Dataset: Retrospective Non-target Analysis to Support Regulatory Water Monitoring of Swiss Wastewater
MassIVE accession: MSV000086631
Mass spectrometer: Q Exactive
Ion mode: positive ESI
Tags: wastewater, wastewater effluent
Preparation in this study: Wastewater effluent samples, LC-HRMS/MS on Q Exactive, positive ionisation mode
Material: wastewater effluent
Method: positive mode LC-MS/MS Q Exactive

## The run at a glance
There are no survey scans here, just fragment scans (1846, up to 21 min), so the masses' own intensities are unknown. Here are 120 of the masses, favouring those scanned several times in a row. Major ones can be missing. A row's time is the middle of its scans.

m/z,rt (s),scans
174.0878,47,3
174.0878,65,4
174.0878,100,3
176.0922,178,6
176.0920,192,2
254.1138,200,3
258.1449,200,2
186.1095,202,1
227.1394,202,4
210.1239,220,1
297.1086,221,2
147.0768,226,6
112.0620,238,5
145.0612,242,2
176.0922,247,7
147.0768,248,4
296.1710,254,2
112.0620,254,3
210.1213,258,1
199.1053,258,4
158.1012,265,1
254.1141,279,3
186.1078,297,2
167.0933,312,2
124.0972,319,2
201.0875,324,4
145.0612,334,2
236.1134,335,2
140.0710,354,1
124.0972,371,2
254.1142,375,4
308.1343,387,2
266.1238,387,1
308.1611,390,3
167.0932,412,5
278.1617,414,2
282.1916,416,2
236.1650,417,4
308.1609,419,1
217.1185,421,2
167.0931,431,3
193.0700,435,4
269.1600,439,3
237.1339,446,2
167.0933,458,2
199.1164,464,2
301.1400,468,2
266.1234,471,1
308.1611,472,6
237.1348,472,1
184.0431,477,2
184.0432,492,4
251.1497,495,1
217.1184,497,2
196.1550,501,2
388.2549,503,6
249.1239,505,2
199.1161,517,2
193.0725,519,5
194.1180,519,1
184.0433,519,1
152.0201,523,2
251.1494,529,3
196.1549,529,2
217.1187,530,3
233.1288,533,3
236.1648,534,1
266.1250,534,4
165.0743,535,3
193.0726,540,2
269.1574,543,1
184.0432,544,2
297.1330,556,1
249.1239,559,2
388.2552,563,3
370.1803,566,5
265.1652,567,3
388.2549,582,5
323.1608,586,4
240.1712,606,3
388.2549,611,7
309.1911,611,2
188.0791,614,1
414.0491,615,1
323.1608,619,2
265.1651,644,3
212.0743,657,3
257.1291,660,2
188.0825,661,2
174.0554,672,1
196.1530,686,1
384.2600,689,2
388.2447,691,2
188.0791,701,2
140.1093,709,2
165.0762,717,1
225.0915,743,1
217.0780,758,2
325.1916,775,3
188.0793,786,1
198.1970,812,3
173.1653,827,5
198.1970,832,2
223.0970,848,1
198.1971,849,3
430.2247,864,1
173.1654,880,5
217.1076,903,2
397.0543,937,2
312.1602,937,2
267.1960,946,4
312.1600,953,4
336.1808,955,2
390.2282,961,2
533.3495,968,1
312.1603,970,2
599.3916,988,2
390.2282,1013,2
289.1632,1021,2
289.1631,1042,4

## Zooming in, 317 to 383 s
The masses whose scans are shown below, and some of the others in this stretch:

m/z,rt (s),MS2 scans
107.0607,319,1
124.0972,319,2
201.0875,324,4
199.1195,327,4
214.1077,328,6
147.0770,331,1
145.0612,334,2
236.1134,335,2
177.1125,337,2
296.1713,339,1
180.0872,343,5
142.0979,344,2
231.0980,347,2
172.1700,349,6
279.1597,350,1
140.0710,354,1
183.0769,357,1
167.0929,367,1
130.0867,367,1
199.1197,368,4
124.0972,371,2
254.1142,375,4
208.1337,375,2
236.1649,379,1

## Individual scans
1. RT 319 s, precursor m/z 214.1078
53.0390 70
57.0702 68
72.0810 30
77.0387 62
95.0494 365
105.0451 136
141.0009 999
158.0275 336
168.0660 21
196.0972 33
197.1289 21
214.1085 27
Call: Ion formula probably C10H16NO4+. This spectrum alone may not be enough to confirm it. Much of the strong signal is not assigned to this ion.

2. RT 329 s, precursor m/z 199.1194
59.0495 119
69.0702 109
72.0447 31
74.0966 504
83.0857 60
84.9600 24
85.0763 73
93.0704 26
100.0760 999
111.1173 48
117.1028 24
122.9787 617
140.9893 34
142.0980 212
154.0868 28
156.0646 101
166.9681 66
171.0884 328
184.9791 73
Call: Likely formula C8H14N4O2 ([M+H]+, ion C8H15N4O2+).
Peaks: 59.0495 = C3H7O+; 69.0702 = C5H9+; 74.0966 = C4H12N+; 83.0857 = C6H11+; 85.0763 = C4H9N2+; 100.0760 = C5H10NO+ (C3H5N3O lost); 142.0980 = C6H12N3O+ (C2H3NO lost); 156.0646 = C5H8N4O2+•; 171.0884 = C6H11N4O2+ (C2H4 lost)

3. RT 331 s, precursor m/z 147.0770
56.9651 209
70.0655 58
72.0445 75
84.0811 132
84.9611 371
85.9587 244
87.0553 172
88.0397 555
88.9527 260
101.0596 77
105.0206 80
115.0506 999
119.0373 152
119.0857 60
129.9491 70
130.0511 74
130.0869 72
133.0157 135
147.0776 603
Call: Likely formula C5H10N2O3 ([M+H]+, ion C5H11N2O3+).
Peaks: 70.0655 = C4H8N+ (CH3NO3 lost); 72.0445 = C3H6NO+ (C2H5NO2 lost); 87.0553 = C3H7N2O+ (C2H4O2 lost); 88.0397 = C3H6NO2+ (C2H5NO lost); 115.0506 = C4H7N2O2+ (CH4O lost); 130.0511 = C5H8NO3+ (NH3 lost); 147.0776 = C5H11N2O3+ (precursor)

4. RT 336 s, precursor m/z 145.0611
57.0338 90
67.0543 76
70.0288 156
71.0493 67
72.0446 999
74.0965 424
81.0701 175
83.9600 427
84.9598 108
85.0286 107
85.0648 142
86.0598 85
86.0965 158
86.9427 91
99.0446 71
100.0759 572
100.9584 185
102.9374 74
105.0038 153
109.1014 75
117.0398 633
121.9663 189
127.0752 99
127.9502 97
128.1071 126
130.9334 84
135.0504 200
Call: The ion is C5H9N2O3+. This scan alone may not settle the call. Much of the strong signal is not assigned to this ion.

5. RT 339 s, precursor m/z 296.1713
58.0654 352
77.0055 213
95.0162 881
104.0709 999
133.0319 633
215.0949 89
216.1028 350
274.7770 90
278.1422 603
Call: By mass alone: 104.0709 C4H10NO2+, 58.0654 C3H8N+. No confident formula. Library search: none.

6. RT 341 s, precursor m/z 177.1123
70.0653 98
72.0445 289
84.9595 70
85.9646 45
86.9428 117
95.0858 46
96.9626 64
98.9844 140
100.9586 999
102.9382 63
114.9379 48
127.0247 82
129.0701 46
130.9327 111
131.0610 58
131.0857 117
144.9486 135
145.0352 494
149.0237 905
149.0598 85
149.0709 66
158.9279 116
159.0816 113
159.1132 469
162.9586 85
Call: By mass alone: 131.0610 C8H7N2+, 70.0653 C4H8N+. No confident formula. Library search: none.

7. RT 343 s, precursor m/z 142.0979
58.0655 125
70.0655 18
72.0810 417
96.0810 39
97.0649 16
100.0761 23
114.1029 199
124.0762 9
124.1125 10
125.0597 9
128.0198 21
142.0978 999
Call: Likely formula C6H11N3O ([M+H]+, ion C6H12N3O+).
Ranked candidates for C6H11N3O [M+H]+: 2-imino-1,5,5-trimethylimidazolidin-4-one, CN1C(=N)NC(=O)C1(C)C (16%); CC1C(=O)N(C)C(=N)N1C (in silico) (7%); 2-amino-5-propan-2-yl-1H-imidazol-4-ol, CC(C)c1[nH]c(N)nc1O (3%); something else (74%)
Peaks: 58.0655 = C3H8N+ (C3H4N2O lost); 70.0655 = C4H8N+ (C2H4N2O lost); 72.0810 = C4H10N+ (C2H2N2O lost); 100.0761 = C5H10NO+ (CH2N2 lost); 114.1029 = C5H12N3+ (CO lost); 142.0978 = C6H12N3O+ (precursor)

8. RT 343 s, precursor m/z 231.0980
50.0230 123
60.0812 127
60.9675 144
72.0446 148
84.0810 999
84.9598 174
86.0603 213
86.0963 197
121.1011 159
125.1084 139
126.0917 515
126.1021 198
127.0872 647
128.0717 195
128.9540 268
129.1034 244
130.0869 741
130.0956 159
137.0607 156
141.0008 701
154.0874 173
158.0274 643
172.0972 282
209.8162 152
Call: The ion is C9H15N2O5+. This scan alone may not settle the call.
Peaks: 60.0812 = C3H10N+; 72.0446 = C3H6NO+; 84.0810 = C5H10N+; 86.0603 = C4H8NO+; 86.0963 = C5H12N+; 125.1084 = C7H13N2+; 126.0917 = C7H12NO+; 127.0872 = C6H11N2O+; 128.0717 = C6H10NO2+; 129.1034 = C6H13N2O+; 130.0869 = C6H12NO2+; 137.0607 = C8H9O2+ (CH6N2O3 lost); 154.0874 = C8H12NO2+ (CH3NO3 lost); 172.0972 = C8H14NO3+ (CHNO2 lost)

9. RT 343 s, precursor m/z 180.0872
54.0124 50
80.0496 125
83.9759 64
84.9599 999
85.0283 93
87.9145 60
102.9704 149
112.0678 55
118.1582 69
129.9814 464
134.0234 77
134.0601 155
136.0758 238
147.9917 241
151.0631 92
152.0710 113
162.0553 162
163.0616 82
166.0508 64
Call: By mass alone: 163.0616 C7H7N4O+. No confident formula. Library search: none.

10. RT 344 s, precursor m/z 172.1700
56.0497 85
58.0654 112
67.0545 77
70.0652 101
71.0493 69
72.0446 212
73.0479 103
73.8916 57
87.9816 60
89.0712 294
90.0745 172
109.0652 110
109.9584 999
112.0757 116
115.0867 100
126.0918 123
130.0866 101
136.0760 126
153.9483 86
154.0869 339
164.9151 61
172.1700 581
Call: Ion formula probably C10H22NO+. Much of the strong signal is not assigned to this ion.

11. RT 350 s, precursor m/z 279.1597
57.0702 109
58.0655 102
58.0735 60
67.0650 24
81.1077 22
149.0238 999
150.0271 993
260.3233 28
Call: Likely formula C16H22O4 ([M+H]+, ion C16H23O4+). Class: Benzene and substituted derivatives.
Peaks: 57.0702 = C4H9+; 149.0238 = C8H5O3+

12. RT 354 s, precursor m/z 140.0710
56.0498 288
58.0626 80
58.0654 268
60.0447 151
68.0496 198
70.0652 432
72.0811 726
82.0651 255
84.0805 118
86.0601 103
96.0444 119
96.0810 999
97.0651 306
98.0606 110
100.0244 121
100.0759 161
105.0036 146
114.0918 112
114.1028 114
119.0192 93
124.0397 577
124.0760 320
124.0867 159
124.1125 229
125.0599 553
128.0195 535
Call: The ion is C7H10NO2+.
Peaks: 56.0498 = C3H6N+ (C4H4O2 lost); 58.0654 = C3H8N+ (C4H2O2 lost); 60.0447 = C2H6NO+ (C5H4O lost); 68.0496 = C4H6N+ (C3H4O2 lost); 70.0652 = C4H8N+ (C3H2O2 lost); 82.0651 = C5H8N+ (C2H2O2 lost); 84.0805 = C5H10N+ (C2O2 lost); 86.0601 = C4H8NO+ (C3H2O lost); 96.0444 = C5H6NO+ (C2H4O lost); 96.0810 = C6H10N+ (CO2 lost); 97.0651 = C6H9O+ (HNCO lost); 98.0606 = C5H8NO+ (C2H2O lost); 124.0397 = C6H6NO2+ (CH4 lost)

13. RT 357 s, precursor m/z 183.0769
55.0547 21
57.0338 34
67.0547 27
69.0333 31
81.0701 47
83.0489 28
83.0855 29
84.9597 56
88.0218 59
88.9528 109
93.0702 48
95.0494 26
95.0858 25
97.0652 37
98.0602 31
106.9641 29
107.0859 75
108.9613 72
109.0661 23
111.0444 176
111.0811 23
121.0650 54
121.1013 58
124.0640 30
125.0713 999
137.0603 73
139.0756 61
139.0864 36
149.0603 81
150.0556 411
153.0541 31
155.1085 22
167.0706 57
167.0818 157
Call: Likely formula C8H10N2O3 ([M+H]+, ion C8H11N2O3+).
Peaks: 81.0701 = C6H9+; 93.0702 = C7H9+ (CH2N2O3 lost); 111.0444 = C6H7O2+ (C2H4N2O lost); 125.0713 = C6H9N2O+ (C2H2O2 lost)

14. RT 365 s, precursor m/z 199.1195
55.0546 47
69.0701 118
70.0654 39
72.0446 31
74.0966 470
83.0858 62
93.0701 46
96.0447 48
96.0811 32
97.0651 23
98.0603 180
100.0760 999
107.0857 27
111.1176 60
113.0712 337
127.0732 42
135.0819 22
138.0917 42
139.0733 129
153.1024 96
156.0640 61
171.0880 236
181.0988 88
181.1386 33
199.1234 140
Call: The ion is C8H15N4O2+.
Peaks: 55.0546 = C4H7+; 69.0701 = C5H9+; 74.0966 = C4H12N+; 83.0858 = C6H11+; 96.0447 = C5H6NO+; 98.0603 = C5H8NO+; 100.0760 = C5H10NO+ (C3H5N3O lost); 113.0712 = C5H9N2O+ (C3H6N2O lost); 171.0880 = C6H11N4O2+ (C2H4 lost)

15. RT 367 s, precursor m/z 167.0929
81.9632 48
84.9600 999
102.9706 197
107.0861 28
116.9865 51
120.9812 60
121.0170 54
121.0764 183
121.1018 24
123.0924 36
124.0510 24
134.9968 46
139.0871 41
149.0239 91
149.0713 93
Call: Ion formula probably C7H11N4O+. Much of the strong signal is not assigned to this ion.

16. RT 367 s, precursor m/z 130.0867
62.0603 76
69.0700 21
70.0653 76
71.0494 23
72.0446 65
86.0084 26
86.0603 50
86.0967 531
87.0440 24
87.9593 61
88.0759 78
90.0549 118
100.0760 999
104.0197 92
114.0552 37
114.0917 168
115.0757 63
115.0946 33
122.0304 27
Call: Likely formula C6H11NO2 ([M+H]+, ion C6H12NO2+).
Peaks: 62.0603 = C2H8NO+ (C4H4O lost); 70.0653 = C4H8N+ (C2H4O2 lost); 72.0446 = C3H6NO+ (C3H6O lost); 86.0603 = C4H8NO+ (C2H4O lost); 86.0967 = C5H12N+ (CO2 lost); 88.0759 = C4H10NO+ (C2H2O lost); 90.0549 = C3H8NO2+ (C3H4 lost); 100.0760 = C5H10NO+ (CH2O lost)

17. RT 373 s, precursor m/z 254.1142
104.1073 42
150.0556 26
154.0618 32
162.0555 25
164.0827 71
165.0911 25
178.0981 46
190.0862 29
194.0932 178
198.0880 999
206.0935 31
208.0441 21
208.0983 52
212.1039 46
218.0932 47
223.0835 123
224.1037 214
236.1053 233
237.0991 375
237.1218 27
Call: The ion is C11H16N3O4+.
Peaks: 164.0827 = C8H10N3O+ (C3H6O3 lost); 178.0981 = C9H12N3O+ (C2H4O3 lost); 194.0932 = C9H12N3O2+ (C2H4O2 lost); 198.0880 = C8H12N3O3+ (C3H4O lost); 212.1039 = C9H14N3O3+ (C2H2O lost); 218.0932 = C11H12N3O2+ (2 H2O lost); 224.1037 = C10H14N3O3+ (CH2O lost)

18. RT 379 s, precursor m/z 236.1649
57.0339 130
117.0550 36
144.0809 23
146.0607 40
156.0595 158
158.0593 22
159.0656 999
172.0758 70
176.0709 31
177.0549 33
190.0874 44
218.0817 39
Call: By mass alone: 57.0339 C3H5O+. No confident formula. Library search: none.

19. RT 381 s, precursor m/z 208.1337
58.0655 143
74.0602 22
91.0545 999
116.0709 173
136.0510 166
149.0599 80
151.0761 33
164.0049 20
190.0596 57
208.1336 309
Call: The ion is C12H18NO2+.
Peaks: 58.0655 = C3H8N+; 91.0545 = C7H7+; 116.0709 = C5H10NO2+ (C7H8 lost); 149.0599 = C9H9O2+ (C3H9N lost); 208.1336 = C12H18NO2+ (precursor)

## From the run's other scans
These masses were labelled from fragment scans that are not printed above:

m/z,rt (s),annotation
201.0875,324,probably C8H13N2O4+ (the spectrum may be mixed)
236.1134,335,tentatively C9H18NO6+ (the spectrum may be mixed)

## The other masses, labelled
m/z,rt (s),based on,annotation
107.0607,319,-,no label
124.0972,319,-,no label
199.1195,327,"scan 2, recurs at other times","probably C8H14N4O2 [M+H]+ (perhaps background, or a peak's tail)"
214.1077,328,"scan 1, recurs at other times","tentatively C10H16NO4+ (the spectrum may be mixed) (perhaps background, or a peak's tail)"
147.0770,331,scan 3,probably C5H10N2O3 [M+H]+
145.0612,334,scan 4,probably C5H9N2O3+ (the spectrum may be mixed)
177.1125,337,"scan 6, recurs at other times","no label (perhaps background, or a peak's tail)"
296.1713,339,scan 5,no label
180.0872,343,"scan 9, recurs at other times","no label (perhaps background, or a peak's tail)"
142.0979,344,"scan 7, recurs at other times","probably C6H11N3O [M+H]+ (perhaps background, or a peak's tail)"
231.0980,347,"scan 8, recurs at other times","probably C9H15N2O5+ (perhaps background, or a peak's tail)"
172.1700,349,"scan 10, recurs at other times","tentatively C10H22NO+ (the spectrum may be mixed) (perhaps background, or a peak's tail)"
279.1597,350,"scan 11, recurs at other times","probably C16H22O4 [M+H]+ (perhaps background, or a peak's tail)"
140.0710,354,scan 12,C7H10NO2+
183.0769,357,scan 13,probably C8H10N2O3 [M+H]+
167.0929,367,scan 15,tentatively C7H11N4O+ (the spectrum may be mixed)
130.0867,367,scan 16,probably C6H11NO2 [M+H]+
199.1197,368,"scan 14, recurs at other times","C8H15N4O2+ (perhaps background, or a peak's tail)"
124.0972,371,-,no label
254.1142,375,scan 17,C11H16N3O4+
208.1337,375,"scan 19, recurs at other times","C12H18NO2+ (perhaps background, or a peak's tail)"
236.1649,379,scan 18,no label